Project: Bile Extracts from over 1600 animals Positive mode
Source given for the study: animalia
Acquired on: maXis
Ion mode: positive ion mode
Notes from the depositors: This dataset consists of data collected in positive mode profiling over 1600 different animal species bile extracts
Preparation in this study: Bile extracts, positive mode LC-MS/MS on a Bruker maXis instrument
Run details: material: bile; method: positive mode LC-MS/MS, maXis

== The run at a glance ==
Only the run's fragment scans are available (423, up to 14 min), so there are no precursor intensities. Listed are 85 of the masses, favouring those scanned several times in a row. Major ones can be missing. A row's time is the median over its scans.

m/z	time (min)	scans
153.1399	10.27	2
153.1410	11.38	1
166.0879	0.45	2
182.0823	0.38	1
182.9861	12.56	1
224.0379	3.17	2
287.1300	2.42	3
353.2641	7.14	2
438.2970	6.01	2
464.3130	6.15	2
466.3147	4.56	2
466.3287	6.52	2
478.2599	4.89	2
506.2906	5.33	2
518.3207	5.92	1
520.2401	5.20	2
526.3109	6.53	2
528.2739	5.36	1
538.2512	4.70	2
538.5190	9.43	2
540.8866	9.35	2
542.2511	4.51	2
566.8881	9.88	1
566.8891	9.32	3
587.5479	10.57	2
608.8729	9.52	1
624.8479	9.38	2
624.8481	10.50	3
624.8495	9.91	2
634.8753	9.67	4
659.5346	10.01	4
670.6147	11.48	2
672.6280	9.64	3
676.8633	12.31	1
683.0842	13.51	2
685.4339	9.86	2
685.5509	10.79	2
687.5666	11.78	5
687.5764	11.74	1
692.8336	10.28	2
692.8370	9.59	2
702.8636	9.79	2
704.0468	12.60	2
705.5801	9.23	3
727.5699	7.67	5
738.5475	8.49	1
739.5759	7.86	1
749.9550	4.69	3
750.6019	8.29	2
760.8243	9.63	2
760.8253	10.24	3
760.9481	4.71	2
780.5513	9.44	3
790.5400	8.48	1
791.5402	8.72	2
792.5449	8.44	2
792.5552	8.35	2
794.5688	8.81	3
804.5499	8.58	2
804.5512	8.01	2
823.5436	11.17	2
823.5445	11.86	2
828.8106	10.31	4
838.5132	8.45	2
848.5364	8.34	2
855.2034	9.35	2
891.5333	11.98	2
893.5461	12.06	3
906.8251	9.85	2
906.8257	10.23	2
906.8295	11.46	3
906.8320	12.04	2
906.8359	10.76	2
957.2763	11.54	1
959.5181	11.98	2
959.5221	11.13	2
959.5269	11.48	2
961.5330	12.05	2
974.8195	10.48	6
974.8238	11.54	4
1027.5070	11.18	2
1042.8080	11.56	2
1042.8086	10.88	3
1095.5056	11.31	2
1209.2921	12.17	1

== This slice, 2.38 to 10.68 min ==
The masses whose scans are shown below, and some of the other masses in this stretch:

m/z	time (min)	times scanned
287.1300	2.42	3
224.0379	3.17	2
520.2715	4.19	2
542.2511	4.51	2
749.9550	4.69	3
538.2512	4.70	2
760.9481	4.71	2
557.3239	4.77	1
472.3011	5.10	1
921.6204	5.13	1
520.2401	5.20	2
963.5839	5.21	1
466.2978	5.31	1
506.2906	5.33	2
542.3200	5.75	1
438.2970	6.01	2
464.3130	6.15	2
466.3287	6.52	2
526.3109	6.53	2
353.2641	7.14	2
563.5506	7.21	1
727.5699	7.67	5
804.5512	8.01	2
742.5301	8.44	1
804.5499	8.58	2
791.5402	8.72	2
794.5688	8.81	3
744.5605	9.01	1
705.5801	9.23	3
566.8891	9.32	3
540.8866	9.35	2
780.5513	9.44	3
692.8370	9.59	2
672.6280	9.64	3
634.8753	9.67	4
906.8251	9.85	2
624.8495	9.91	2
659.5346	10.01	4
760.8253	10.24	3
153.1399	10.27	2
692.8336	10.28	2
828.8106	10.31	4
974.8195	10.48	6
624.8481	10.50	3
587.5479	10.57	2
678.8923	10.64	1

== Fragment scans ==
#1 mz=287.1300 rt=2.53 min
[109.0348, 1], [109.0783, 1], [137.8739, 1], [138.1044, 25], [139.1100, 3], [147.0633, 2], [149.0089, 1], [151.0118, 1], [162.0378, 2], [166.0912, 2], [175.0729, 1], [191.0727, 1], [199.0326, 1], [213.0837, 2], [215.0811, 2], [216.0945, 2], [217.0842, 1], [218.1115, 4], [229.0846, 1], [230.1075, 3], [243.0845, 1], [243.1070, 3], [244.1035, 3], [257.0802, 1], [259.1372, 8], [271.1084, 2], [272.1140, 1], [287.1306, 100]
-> Level 3: C15H15FN4O | [M+H]+ | Zolazepam or isomer | Cc1nn(C)c2c1C(c1ccccc1F)=NCC(=O)N2C.
Annotated peaks: 213.0837 = C13H10FN2+ loss of C2H6N2O | 230.1075 = C13H13FN3+ loss of C2H3NO | 259.1372 = C14H16FN4+ loss of CO | 287.1306 = C15H16FN4O+ (precursor)

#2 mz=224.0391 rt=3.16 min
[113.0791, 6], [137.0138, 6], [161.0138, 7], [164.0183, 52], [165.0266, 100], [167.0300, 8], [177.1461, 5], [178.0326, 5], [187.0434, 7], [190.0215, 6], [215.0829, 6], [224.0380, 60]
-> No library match. Formula candidates: C6H10NO8+, score 0.58. If right, neutral C6H9NO8, [M+H]+. Mass differences fit C2H4O2 to 164.0183.

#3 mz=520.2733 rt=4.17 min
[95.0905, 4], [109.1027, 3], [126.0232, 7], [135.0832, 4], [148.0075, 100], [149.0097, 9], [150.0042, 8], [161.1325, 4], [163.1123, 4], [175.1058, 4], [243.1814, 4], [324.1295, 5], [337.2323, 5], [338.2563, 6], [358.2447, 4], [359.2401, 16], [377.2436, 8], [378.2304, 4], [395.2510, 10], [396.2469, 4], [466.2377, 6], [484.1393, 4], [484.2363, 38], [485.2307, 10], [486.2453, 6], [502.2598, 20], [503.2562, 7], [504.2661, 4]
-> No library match. Formula candidates: C23H43N3O8P+, score 0.09.

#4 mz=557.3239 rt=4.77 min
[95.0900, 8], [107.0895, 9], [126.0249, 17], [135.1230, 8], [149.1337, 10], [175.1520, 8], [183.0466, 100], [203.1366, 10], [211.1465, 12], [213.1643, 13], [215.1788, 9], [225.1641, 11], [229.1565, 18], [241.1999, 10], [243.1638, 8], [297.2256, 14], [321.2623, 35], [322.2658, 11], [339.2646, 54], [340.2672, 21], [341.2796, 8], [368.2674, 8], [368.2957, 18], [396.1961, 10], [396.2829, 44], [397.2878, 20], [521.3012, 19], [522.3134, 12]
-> Level 3: C28H48N2O7S | [M+H]+ | CC(CCC(=O)NCC(=O)NCCS(=O)(=O)O)C1CCC2C3CCC4CC(O)CCC4(C)C3CC(O)C12C or isomer.
Annotated peaks: 126.0249 = C5H6N2S+• | 149.1337 = C11H17+ | 175.1520 = C10H23S+ | 183.0466 = C9H11O2S+ | 213.1643 = C16H21+ | 215.1788 = C16H23+ | 225.1641 = C17H21+ | 229.1565 = C11H21N2O3+ | 241.1999 = C15H29S+ | 297.2256 = C18H33OS+ | 339.2646 = C19H35N2O3+ | 368.2957 = C25H38NO+ | 521.3012 = C28H45N2O5S+ loss of 2 H2O

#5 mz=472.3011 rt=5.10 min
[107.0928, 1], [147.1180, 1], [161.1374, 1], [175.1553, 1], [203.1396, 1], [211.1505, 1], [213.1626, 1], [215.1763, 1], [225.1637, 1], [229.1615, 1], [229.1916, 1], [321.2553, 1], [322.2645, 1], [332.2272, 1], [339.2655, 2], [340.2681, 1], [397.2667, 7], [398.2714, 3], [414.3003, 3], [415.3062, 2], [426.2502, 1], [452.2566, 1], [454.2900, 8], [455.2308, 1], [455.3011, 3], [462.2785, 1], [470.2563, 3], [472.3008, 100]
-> [M+Na]+ of C26H43NO5; best candidate, uncertain: glycodeoxycholic acid, CC(CCC(=O)NCC(=O)O)C1CCC2C3CCC4CC(O)CCC4(C)C3CC(O)C12C. (p = 0.62). Likely class: Steroids and steroid derivatives.
Annotated peaks: 147.1180 = C11H15+ | 203.1396 = C12H20NaO+ | 225.1637 = C17H21+ | 339.2655 = C22H36NaO+ | 454.2900 = C26H41NNaO4+ loss of H2O | 455.3011 = C26H42NNaO4+• | 472.3008 = C26H43NNaO5+ (precursor)
Candidates for C26H43NO5 [M+Na]+, with the chance of each: glycodeoxycholic acid, CC(CCC(=O)NCC(=O)O)C1CCC2C3CCC4CC(O)CCC4(C)C3CC(O)C12C (0.62) | CC(CCC(=O)NCC(=O)O)C1CCC2C3C(O)CC4CCCCC4(C)C3CC(O)C12C (in silico) (0.03) | something else (0.35)

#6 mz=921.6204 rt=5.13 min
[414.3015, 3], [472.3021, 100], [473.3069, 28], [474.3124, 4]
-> Elutes with scan 5, and the two masses fit one molecule, C26H43NO5, as [M+Na]+ there and [2M+Na]+ here. The ion is then C52H86N2NaO10+.

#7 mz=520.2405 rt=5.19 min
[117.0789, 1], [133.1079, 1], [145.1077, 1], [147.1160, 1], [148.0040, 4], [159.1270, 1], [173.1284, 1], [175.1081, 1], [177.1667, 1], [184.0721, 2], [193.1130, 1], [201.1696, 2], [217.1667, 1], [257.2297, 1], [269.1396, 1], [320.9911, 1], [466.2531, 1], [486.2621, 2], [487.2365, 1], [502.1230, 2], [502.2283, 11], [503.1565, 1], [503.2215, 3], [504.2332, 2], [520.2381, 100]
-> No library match. Formula candidates: C30H32F2N3O3+, score 0.95. If right, neutral C30H31F2N3O3, [M+H]+. Under C30H32F2N3O3+: fragments: 502.2283 C30H30F2N3O2+, 487.2365 C30H32FN2O3+, 466.2531 C30H32N3O2+, 193.1130 C11H14FN2+, 175.1081 C7H15N2O3+, 173.1284 C8H17N2O2+, 147.1160 C11H15+.

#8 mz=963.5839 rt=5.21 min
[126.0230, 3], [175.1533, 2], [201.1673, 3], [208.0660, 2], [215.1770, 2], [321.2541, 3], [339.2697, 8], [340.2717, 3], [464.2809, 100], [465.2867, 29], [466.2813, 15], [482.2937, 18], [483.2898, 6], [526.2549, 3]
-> Ion formula probably C53H84N2NaO12+. Another ion of the same compound would help confirm this. (p = 0.64).
Annotated peaks: 339.2697 = C24H35O+

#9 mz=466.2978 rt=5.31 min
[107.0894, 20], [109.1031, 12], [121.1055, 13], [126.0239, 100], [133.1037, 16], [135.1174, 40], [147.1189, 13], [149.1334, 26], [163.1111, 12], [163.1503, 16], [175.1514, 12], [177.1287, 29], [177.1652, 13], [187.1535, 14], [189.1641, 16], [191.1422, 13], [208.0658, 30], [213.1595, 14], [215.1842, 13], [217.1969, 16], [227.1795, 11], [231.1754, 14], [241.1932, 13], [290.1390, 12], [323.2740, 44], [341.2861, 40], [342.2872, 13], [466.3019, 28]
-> [M+H-H2O]+ of Taurolithocholic acid (C26H45NO5S); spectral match. CC(CCC(=O)NCCS(=O)(=O)O)C1CCC2C3CCC4CC(O)CCC4(C)C3CCC12C. Compound class: Lipids and lipid-like molecules / Steroids and steroid derivatives.
Annotated peaks: 133.1037 = C7H17S+ | 135.1174 = C10H15+ | 149.1334 = C11H17+ | 163.1111 = C11H15O+ | 175.1514 = C10H23S+ | 177.1287 = C12H17O+ | 177.1652 = C13H21+ | 189.1641 = C14H21+ | 191.1422 = C13H19O+ | 217.1969 = C16H25+ | 227.1795 = C17H23+ | 231.1754 = C16H23O+ | 290.1390 = C16H20NO4+ | 323.2740 = C24H35+ | 466.3019 = C26H44NO4S+ (precursor)

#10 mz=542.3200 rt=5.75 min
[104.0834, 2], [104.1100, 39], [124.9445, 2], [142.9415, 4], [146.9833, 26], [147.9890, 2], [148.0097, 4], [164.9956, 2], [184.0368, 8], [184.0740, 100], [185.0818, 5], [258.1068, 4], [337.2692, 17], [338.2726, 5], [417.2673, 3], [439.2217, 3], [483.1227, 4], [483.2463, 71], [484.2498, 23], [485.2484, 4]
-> Ion formula C26H50NNaO7P+; adduct and structure open. (p = 0.97). Likely class: Glycerophospholipids.
Annotated peaks: 146.9833 = C4H4O4P+ | 185.0818 = C9H13O4+ | 337.2692 = C19H38NaO3+ | 483.2463 = C23H41NaO7P+ loss of C3H9N

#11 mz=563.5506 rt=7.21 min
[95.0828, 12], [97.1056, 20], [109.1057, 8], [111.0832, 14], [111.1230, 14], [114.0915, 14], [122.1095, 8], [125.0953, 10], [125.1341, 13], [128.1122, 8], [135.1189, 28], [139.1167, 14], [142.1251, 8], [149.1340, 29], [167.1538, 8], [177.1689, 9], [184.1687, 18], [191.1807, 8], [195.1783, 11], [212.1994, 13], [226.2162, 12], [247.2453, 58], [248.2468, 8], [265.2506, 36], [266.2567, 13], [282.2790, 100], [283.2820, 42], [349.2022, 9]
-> Ion formula probably C36H71N2O2+. Another ion of the same compound would help confirm this. Some main peaks are unassigned, so the spectrum may be mixed.

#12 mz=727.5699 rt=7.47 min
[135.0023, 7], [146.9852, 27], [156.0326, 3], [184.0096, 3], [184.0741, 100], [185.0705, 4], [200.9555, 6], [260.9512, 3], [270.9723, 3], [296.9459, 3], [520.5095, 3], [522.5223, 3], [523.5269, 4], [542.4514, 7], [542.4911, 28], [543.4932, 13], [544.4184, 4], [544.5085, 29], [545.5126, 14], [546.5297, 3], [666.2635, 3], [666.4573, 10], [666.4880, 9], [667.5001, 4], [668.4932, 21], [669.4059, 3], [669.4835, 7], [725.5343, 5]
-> Likely the lipid SM 36:3;O2 (C41H79N2O6P, [M+H]+). (p = 0.78).
Annotated peaks: 146.9852 = C4H4O4P+ | 184.0741 = C5H15NO4P+ | 523.5269 = C38H67+ | 544.5085 = C36H66NO2+

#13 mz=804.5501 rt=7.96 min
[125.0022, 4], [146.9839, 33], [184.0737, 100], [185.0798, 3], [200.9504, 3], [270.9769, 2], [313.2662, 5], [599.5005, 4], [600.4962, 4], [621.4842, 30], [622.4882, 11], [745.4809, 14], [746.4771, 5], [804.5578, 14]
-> Ion formula C44H80NNaO8P+; adduct and structure open. (p = 0.98). Likely class: Glycerophospholipids.
Annotated peaks: 146.9839 = C4H4O4P+ | 745.4809 = C41H71NaO8P+ loss of C3H9N | 746.4771 = C40H70NNaO8P+ loss of C4H10

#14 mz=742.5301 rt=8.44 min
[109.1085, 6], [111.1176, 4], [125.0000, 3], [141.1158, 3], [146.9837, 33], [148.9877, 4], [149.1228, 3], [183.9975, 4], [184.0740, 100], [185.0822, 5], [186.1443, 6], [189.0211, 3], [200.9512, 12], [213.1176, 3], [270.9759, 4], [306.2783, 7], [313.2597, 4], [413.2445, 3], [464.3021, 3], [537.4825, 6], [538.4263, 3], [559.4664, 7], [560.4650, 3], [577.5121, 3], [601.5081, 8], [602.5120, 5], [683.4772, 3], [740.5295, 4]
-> Ion formula probably C41H77NO8P+. (p = 0.59).
Annotated peaks: 146.9837 = C4H4O4P+ | 184.0740 = C5H15NO4P+ | 185.0822 = C9H13O4+ | 306.2783 = C20H36NO+

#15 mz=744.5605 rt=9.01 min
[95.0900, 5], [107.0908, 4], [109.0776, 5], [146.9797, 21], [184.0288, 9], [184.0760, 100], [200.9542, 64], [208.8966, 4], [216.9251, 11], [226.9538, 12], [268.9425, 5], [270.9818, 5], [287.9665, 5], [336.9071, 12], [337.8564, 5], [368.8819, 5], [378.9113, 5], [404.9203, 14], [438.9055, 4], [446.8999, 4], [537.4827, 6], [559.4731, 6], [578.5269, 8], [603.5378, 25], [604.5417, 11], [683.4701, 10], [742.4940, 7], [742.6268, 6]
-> Ion formula probably C40H79N3O7P+.

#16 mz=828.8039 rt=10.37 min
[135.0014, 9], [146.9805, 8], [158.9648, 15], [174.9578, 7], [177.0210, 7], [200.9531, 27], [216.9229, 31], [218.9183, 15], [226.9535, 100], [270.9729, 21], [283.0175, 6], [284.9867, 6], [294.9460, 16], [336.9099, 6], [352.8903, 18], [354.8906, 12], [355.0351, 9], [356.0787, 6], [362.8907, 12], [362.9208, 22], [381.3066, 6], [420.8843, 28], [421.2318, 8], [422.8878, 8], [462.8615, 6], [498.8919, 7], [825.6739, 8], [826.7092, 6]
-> Probably not a sample metabolite as such: salt cluster ion, C11H11O22ClNa13+. (p = 0.53)

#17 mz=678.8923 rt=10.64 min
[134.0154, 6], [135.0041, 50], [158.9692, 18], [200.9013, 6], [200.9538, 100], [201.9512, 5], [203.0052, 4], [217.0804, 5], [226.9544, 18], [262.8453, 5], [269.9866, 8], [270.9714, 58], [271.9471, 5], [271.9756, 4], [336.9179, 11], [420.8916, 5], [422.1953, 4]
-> Reads as inorganic or metal-containing ion. (p = 0.80)

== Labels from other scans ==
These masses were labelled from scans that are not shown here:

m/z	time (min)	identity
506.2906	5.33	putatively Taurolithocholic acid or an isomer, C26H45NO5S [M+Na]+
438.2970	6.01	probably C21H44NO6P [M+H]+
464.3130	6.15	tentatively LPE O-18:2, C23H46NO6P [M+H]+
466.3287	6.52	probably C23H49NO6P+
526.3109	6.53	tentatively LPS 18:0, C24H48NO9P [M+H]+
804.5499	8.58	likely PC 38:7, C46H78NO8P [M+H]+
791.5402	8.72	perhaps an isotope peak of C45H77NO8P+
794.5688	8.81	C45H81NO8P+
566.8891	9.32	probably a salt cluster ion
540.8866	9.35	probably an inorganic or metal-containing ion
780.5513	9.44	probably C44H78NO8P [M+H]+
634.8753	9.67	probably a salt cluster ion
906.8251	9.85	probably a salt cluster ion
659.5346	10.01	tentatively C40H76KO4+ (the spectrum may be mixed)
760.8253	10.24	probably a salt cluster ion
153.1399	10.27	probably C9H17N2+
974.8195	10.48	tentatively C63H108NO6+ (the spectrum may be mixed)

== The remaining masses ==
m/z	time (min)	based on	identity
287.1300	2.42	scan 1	tentatively Zolazepam or an isomer, C15H15FN4O [M+H]+
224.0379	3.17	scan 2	unassigned
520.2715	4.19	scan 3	unassigned
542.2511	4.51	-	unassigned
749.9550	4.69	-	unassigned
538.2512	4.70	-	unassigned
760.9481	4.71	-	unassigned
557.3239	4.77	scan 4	tentatively CC(CCC(=O)NCC(=O)NCCS(=O)(=O)O)C1CCC2C3CCC4CC(O)CCC4(C)C3CC(O)C12C or an isomer, C28H48N2O7S [M+H]+
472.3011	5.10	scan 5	tentatively glycodeoxycholic acid, C26H43NO5 [M+Na]+
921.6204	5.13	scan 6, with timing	probably [2M+Na]+ of the molecule that gives 472.3011 (tentatively glycodeoxycholic acid)
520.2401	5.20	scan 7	unassigned
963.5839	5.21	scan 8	tentatively C53H84N2NaO12+
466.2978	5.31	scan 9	putatively Taurolithocholic acid, C26H45NO5S [M+H-H2O]+
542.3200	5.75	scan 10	C26H50NNaO7P+
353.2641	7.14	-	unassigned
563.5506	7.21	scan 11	tentatively C36H71N2O2+ (the spectrum may be mixed)
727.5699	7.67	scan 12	likely SM 36:3;O2, C41H79N2O6P [M+H]+
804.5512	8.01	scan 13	C44H80NNaO8P+
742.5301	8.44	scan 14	tentatively C41H77NO8P+
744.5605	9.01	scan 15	tentatively C40H79N3O7P+
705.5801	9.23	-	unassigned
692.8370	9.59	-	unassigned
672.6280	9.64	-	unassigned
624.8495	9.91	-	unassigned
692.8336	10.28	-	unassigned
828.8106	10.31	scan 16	probably a salt cluster ion
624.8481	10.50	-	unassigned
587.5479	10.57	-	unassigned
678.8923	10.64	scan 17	probably an inorganic or metal-containing ion

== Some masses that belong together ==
- At 5.10 min, 2 masses probably come from one molecule, tentatively glycodeoxycholic acid (C26H43NO5): 472.3011 [M+Na]+ and 921.6204 [2M+Na]+.